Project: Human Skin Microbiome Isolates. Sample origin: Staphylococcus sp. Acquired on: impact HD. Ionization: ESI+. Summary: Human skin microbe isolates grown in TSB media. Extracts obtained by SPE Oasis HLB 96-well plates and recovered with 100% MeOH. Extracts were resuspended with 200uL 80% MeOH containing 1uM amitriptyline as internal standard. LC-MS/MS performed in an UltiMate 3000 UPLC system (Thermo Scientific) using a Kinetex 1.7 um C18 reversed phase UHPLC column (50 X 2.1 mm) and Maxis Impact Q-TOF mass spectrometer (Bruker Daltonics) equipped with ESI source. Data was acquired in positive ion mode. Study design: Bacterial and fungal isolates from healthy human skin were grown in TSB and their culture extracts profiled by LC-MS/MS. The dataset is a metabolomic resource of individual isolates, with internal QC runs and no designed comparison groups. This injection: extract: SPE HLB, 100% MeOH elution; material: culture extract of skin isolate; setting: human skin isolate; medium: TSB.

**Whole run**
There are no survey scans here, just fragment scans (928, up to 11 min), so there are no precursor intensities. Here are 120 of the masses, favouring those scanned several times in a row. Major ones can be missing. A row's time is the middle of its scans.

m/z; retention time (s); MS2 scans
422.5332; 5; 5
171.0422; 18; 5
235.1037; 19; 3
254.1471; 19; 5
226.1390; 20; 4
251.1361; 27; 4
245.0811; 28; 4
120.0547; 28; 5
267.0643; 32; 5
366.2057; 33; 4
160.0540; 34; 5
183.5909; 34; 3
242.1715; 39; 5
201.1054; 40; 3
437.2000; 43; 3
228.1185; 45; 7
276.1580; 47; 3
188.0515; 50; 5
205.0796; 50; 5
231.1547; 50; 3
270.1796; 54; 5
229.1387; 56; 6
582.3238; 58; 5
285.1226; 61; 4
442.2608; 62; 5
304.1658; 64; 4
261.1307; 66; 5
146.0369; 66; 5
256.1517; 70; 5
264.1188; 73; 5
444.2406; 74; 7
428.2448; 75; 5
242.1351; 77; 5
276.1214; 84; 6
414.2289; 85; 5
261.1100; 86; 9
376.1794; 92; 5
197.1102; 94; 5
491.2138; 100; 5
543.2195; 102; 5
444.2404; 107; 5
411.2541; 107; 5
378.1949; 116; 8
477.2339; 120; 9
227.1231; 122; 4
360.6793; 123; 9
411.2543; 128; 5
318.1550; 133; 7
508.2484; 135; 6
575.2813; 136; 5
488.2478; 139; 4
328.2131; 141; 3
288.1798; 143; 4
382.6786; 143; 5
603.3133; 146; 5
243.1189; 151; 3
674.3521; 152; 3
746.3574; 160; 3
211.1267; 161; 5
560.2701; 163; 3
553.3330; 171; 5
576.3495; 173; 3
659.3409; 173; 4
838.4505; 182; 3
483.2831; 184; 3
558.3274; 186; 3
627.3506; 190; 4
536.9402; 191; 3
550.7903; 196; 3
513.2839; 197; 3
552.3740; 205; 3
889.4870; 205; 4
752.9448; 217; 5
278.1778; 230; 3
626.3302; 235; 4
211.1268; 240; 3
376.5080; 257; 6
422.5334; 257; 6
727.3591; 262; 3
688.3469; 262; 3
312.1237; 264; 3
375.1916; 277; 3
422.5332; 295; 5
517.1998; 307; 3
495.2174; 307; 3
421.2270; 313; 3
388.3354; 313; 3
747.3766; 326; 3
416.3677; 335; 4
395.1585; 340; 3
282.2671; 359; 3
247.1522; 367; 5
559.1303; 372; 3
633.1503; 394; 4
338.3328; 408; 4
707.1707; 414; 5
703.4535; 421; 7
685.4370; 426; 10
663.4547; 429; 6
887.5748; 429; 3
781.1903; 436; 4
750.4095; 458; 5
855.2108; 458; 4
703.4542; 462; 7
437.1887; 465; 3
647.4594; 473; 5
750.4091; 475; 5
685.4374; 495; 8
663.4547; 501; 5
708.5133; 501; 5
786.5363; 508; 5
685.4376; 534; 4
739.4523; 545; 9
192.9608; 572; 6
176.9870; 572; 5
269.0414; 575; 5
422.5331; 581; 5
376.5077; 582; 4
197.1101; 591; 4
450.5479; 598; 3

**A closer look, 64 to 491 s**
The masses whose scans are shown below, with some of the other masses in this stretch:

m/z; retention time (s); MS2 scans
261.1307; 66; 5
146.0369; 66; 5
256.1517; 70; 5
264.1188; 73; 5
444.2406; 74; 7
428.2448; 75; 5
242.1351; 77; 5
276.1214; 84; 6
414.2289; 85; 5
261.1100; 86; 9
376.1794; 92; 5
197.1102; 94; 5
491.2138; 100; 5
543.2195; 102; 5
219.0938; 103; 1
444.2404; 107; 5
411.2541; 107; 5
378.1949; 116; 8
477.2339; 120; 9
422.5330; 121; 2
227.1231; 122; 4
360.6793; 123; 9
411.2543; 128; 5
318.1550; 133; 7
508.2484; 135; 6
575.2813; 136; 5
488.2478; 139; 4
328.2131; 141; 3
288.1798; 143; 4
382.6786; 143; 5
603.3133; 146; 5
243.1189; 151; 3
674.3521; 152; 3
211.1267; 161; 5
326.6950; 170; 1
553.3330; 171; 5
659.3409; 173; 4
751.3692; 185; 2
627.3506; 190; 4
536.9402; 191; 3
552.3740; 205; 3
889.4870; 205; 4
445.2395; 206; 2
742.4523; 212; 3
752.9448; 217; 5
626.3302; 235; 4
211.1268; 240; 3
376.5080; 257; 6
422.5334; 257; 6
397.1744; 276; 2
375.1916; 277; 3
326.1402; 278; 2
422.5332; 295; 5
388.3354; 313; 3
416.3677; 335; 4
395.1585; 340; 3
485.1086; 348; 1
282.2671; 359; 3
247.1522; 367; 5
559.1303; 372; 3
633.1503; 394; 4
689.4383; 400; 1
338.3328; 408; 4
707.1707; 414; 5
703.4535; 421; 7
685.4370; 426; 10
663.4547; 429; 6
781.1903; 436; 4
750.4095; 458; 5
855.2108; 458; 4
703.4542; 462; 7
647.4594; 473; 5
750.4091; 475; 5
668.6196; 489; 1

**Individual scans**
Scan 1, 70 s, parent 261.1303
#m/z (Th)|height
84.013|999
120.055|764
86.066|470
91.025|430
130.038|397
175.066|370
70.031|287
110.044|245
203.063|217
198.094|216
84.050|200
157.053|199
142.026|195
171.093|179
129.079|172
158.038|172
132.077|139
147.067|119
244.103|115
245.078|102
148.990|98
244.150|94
Precursor loses NH3 to 244.103. Formula: undetermined. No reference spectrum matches.

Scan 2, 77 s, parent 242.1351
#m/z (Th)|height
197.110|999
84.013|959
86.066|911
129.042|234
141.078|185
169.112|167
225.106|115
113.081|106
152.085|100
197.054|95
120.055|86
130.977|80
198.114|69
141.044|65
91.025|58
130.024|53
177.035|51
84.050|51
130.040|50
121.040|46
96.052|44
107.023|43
Low-mass fragments fit 120.055 C6H6N3+. Formula: undetermined. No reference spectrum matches.

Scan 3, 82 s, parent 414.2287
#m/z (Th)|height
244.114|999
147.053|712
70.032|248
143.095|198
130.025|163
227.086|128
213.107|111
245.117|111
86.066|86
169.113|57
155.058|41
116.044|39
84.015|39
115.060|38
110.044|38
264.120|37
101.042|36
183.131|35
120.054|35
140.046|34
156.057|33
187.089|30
Reads as magnesium adduct ion (MgC18H36N3O4S+).

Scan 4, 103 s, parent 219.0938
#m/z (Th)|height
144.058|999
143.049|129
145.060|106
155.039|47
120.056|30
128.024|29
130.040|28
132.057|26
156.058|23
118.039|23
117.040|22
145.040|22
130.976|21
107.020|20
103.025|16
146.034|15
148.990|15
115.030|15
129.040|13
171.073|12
Reads as inorganic or metal-containing ion. A better scan would help confirm this.

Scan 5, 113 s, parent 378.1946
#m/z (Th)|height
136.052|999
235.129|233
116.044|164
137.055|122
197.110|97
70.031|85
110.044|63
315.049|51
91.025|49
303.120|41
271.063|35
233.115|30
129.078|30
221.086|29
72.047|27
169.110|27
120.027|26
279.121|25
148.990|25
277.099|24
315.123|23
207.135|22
Reads as magnesium adduct ion (MgC11H31N4O7Na+).

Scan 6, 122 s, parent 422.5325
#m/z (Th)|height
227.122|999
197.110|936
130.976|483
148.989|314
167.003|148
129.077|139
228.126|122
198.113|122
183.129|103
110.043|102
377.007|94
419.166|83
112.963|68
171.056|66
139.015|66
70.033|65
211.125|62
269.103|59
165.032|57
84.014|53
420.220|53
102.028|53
Reads as inorganic or metal-containing ion. A better scan would help confirm this.

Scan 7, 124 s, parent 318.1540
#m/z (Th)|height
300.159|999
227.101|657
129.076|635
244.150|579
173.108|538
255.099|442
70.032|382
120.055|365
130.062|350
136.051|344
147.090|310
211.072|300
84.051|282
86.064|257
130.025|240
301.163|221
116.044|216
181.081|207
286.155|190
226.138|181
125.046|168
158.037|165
Formula: undetermined. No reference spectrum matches.

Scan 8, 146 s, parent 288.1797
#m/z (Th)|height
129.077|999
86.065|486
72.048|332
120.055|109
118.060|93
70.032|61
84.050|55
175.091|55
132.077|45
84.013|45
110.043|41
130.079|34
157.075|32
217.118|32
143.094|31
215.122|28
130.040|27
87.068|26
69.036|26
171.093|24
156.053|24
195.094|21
Reads as magnesium adduct ion (MgC13H28O5+).

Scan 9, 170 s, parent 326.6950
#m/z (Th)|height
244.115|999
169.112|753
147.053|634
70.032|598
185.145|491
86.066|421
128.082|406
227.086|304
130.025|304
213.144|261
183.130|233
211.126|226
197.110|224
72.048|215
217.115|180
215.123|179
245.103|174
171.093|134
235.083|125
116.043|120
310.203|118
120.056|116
Low-mass fragments fit 120.056 C6H6N3+. Formula: undetermined. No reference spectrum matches.

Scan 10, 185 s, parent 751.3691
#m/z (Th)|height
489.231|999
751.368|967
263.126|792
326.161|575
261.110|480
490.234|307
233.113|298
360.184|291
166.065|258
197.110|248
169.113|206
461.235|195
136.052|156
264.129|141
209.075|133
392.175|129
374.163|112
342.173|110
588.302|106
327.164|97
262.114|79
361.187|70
Ion formula probably C38H51N6O10+. This spectrum alone may not be enough to confirm it.
Chance of each structure for C38H50N6O10 [M+H]+: CC(C)C(NC(=O)C1CCCN1C(=O)C(N)Cc1ccc(O)cc1)C(=O)NC(CCC(=O)O)C(=O)N1CCCC1C(=O)NC(Cc1ccccc1)C(=O)O (0.42); none of these (0.58)
Peaks: 136.052 = C8H8O2+•; 166.065 = C12H8N+; 233.113 = C9H17N2O5+; 261.110 = C11H13N6O2+; 263.126 = C11H15N6O2+; 326.161 = C17H20N5O2+; 342.173 = C23H22N2O+•; 461.235 = C18H33N6O8+; 489.231 = C19H33N6O9+; 588.302 = C29H42N5O8+; 751.368 = C38H51N6O10+ (precursor)

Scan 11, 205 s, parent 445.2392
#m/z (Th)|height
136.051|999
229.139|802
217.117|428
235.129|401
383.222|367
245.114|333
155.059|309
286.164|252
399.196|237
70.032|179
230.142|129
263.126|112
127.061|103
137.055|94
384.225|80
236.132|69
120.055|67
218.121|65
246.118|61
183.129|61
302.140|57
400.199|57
Reads as magnesium adduct ion (MgC17H38N2O8Na+).

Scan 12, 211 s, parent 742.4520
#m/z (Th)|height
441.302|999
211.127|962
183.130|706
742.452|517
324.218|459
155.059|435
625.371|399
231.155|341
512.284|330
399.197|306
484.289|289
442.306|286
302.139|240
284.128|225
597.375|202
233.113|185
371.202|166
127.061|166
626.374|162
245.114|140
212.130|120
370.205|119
Ion formula probably C38H60N7O8+. This spectrum alone may not be enough to confirm it.
Chance of each structure for C38H59N7O8 [M+H]+: CCC(C)C(NC(=O)C(NC(=O)C1CCCN1C(=O)C(Cc1ccccc1)NC(=O)C1CCCN1C(=O)CN)C(C)CC)C(=O)NC(C(=O)O)C(C)C (0.13); CCC(C)C(NC(=O)C1CCCN1C(=O)C(Cc1ccccc1)NC(=O)C1CCCN1C(=O)CN)C(=O)NC(CC(C)C)C(=O)NC(C(=O)O)C(C)C (0.07); none of these (0.80)
Peaks: 127.061 = C4H7N4O+; 155.059 = C10H7N2+; 233.113 = C9H17N2O5+; 284.128 = C17H18NO3+; 302.139 = C17H20NO4+; 324.218 = C19H26N5+; 370.205 = C11H28N7O7+; 371.202 = C26H27O2+; 399.197 = C27H27O3+; 484.289 = C21H38N7O6+; 597.375 = C32H49N6O5+; 625.371 = C33H49N6O6+; 742.452 = C38H60N7O8+ (precursor)

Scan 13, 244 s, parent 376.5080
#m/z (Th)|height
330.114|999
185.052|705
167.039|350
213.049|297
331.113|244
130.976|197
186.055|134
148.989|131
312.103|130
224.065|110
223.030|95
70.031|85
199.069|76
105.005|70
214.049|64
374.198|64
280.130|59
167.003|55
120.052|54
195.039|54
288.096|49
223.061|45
Reads as inorganic or metal-containing ion. A better scan would help confirm this.

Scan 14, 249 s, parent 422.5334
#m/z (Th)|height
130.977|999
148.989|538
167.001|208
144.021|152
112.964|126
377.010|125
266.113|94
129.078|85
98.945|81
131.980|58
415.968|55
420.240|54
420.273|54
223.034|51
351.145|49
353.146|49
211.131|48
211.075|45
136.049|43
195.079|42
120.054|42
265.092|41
Reads as inorganic or metal-containing ion.

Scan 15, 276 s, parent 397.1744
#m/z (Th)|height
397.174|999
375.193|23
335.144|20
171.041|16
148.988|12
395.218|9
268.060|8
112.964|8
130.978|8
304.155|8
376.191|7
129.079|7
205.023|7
Ion formula probably C20H26N2NaO5+. A better scan would help confirm this.

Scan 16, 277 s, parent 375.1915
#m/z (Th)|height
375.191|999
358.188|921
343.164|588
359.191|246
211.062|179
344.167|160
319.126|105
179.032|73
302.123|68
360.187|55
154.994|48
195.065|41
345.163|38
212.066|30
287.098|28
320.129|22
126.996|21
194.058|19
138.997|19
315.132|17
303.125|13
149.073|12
Ion formula probably C20H27N2O5+. This ion alone may not settle the call.

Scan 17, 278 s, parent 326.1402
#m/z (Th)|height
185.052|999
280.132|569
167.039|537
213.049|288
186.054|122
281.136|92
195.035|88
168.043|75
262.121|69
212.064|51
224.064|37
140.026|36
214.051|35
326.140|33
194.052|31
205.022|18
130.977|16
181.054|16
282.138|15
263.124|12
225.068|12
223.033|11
Ion formula probably C19H20NO4+. Much of the strong signal is not assigned to this ion.

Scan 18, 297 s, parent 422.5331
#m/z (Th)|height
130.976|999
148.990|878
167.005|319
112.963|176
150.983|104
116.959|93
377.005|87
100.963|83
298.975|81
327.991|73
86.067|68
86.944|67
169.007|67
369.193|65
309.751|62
Reads as inorganic or metal-containing ion.

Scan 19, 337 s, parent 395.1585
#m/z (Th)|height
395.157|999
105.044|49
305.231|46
Ion formula probably C20H24N2NaO5+. A better scan would help confirm this.
Peaks: 105.044 = C6H5N2+; 395.157 = C20H24N2NaO5+ (precursor)

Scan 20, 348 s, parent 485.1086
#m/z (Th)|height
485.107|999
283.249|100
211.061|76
Reads as siloxane background ion. A better scan would help confirm this.

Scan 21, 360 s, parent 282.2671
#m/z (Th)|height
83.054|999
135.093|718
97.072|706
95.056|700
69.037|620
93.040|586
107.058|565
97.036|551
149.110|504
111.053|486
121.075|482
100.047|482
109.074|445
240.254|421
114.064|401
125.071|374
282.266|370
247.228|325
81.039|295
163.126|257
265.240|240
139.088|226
Precursor loses NH3 to 265.240. Formula: undetermined. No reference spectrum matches.

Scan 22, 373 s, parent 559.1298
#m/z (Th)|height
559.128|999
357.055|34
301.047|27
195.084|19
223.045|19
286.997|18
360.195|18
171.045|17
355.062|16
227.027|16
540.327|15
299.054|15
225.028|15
Ion formula probably C26H25ClN6NaO3S+. A better scan would help confirm this.
Chance of each structure for C26H25ClN6O3S [M+Na]+: N#CCCN(C1CCCC1)S(=O)(=O)c1ccc(Nc2ncc3c(n2)-c2ccc(Cl)cc2NC(=O)C3)cc1 (0.08); [C-]#[N+]CCN(C1CCCC1)S(=O)(=O)c1ccc(Nc2ncc3c(n2)-c2ccc(Cl)cc2NC(=O)C3)cc1 (0.03); none of these (0.89)
Peaks: 195.084 = C11H15OS+; 299.054 = C15H8N4NaO2+; 360.195 = C22H24N4O+•; 559.128 = C26H25ClN6NaO3S+ (precursor)

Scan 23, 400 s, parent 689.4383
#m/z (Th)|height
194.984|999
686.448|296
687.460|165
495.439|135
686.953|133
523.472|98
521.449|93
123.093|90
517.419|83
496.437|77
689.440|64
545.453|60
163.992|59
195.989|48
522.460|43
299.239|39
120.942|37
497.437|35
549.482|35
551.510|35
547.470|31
Ion formula probably C34H67NaO10P+.
Peaks: 495.439 = C29H60NaO4+; 523.472 = C33H63O4+; 545.453 = C33H62NaO4+; 689.440 = C34H67NaO10P+ (precursor)

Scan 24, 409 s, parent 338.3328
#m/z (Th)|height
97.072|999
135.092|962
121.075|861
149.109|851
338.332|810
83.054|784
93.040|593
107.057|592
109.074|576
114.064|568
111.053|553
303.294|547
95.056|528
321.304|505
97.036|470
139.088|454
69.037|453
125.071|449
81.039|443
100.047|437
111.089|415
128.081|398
Precursor loses H2O + NH3 to 303.294. Low-mass fragments fit 135.092 C8H11N2+, 128.081 C5H10N3O+, 125.071 C6H9N2O+. Formula: undetermined. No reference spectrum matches.

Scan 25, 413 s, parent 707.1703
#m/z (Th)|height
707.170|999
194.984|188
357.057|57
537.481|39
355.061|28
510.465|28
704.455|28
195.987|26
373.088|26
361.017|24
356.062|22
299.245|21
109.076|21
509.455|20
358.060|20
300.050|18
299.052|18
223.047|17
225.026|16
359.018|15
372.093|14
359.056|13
Low-mass fragments fit 109.076 C6H9N2+. Formula: undetermined. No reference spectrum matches.

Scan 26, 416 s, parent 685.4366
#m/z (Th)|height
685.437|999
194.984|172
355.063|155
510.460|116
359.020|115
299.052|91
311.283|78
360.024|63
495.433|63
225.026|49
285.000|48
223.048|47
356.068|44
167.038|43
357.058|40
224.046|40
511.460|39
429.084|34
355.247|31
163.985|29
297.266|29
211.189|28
Ion formula probably C42H63NaO4P+. This ion alone may not settle the call.

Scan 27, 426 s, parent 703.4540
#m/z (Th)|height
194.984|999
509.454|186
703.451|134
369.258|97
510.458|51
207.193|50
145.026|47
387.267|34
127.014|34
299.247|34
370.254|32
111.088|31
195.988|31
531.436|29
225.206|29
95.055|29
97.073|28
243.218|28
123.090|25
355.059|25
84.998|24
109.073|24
Ion formula probably C35H69NaO10P+.
Peaks: 369.258 = C28H33+; 509.454 = C30H62NaO4+; 703.451 = C35H69NaO10P+ (precursor)

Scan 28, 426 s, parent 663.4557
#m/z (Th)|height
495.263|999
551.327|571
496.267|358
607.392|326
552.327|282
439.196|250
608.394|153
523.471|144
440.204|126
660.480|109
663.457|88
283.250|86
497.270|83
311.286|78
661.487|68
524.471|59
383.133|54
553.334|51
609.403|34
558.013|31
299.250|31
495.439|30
Ion formula C42H64O4P+; adduct and structure open. A better scan would help confirm this.

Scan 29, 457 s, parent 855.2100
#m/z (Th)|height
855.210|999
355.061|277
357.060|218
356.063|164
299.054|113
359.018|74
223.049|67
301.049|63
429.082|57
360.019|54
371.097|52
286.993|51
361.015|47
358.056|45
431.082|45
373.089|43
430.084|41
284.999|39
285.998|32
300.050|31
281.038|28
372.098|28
Ion formula probably C42H40NaO18+. A better scan would help confirm this.
Peaks: 357.060 = C18H13O8+; 371.097 = C16H19O10+; 372.098 = C21H17NaO5+•; 373.089 = C17H18NaO8+; 429.082 = C21H17O10+; 855.210 = C42H40NaO18+ (precursor)

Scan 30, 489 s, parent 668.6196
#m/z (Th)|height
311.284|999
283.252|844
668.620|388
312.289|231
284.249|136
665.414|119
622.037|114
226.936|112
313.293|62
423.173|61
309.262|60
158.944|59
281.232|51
Ion formula probably C41H82NO5+. This spectrum alone may not be enough to confirm it.

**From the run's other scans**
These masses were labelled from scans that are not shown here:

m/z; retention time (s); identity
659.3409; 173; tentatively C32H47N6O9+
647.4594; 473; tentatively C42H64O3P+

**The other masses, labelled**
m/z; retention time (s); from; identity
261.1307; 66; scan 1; unlabelled
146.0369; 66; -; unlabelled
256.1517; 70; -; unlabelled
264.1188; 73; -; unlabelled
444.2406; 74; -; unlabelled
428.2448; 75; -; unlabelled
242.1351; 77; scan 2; unlabelled
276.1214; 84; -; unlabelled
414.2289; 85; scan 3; probably a magnesium adduct ion
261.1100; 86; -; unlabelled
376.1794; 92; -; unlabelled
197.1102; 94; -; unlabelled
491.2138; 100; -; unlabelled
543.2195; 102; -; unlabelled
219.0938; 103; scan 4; probably an inorganic or metal-containing ion
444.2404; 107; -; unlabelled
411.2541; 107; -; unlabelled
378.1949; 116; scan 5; probably a magnesium adduct ion
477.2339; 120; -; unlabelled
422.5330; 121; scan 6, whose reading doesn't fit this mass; unlabelled
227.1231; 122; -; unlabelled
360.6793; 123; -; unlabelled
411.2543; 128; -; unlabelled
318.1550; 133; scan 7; unlabelled
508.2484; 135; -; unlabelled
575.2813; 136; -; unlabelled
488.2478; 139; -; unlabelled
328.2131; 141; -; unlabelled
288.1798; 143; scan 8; probably a magnesium adduct ion
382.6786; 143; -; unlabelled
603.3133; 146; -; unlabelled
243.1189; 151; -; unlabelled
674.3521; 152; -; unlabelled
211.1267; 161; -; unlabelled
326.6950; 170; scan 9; unlabelled
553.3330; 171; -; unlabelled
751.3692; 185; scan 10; tentatively C38H51N6O10+
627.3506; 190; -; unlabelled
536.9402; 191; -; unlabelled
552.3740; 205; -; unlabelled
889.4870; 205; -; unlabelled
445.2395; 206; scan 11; probably a magnesium adduct ion
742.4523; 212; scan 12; tentatively C38H60N7O8+
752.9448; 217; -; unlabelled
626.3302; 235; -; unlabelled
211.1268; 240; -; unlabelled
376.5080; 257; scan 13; probably an inorganic or metal-containing ion
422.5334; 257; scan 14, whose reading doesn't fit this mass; unlabelled
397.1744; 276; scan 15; tentatively C20H26N2NaO5+
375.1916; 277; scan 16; tentatively C20H27N2O5+
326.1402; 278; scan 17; tentatively C19H20NO4+ (the spectrum may be mixed)
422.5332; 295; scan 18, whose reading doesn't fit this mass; unlabelled
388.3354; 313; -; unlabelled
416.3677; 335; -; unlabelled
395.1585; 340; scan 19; tentatively C20H24N2NaO5+
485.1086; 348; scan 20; probably a siloxane background ion
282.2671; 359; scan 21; unlabelled
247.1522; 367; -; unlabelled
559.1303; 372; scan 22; tentatively C26H25ClN6NaO3S+
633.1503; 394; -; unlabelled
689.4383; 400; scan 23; tentatively C34H67NaO10P+
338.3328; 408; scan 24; unlabelled
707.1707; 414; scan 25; unlabelled
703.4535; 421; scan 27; tentatively C35H69NaO10P+
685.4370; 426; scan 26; tentatively C42H63NaO4P+
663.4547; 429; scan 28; probably C42H64O4P+
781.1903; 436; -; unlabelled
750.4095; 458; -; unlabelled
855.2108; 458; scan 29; tentatively C42H40NaO18+
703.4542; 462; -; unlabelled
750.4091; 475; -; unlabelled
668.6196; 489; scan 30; tentatively C41H82NO5+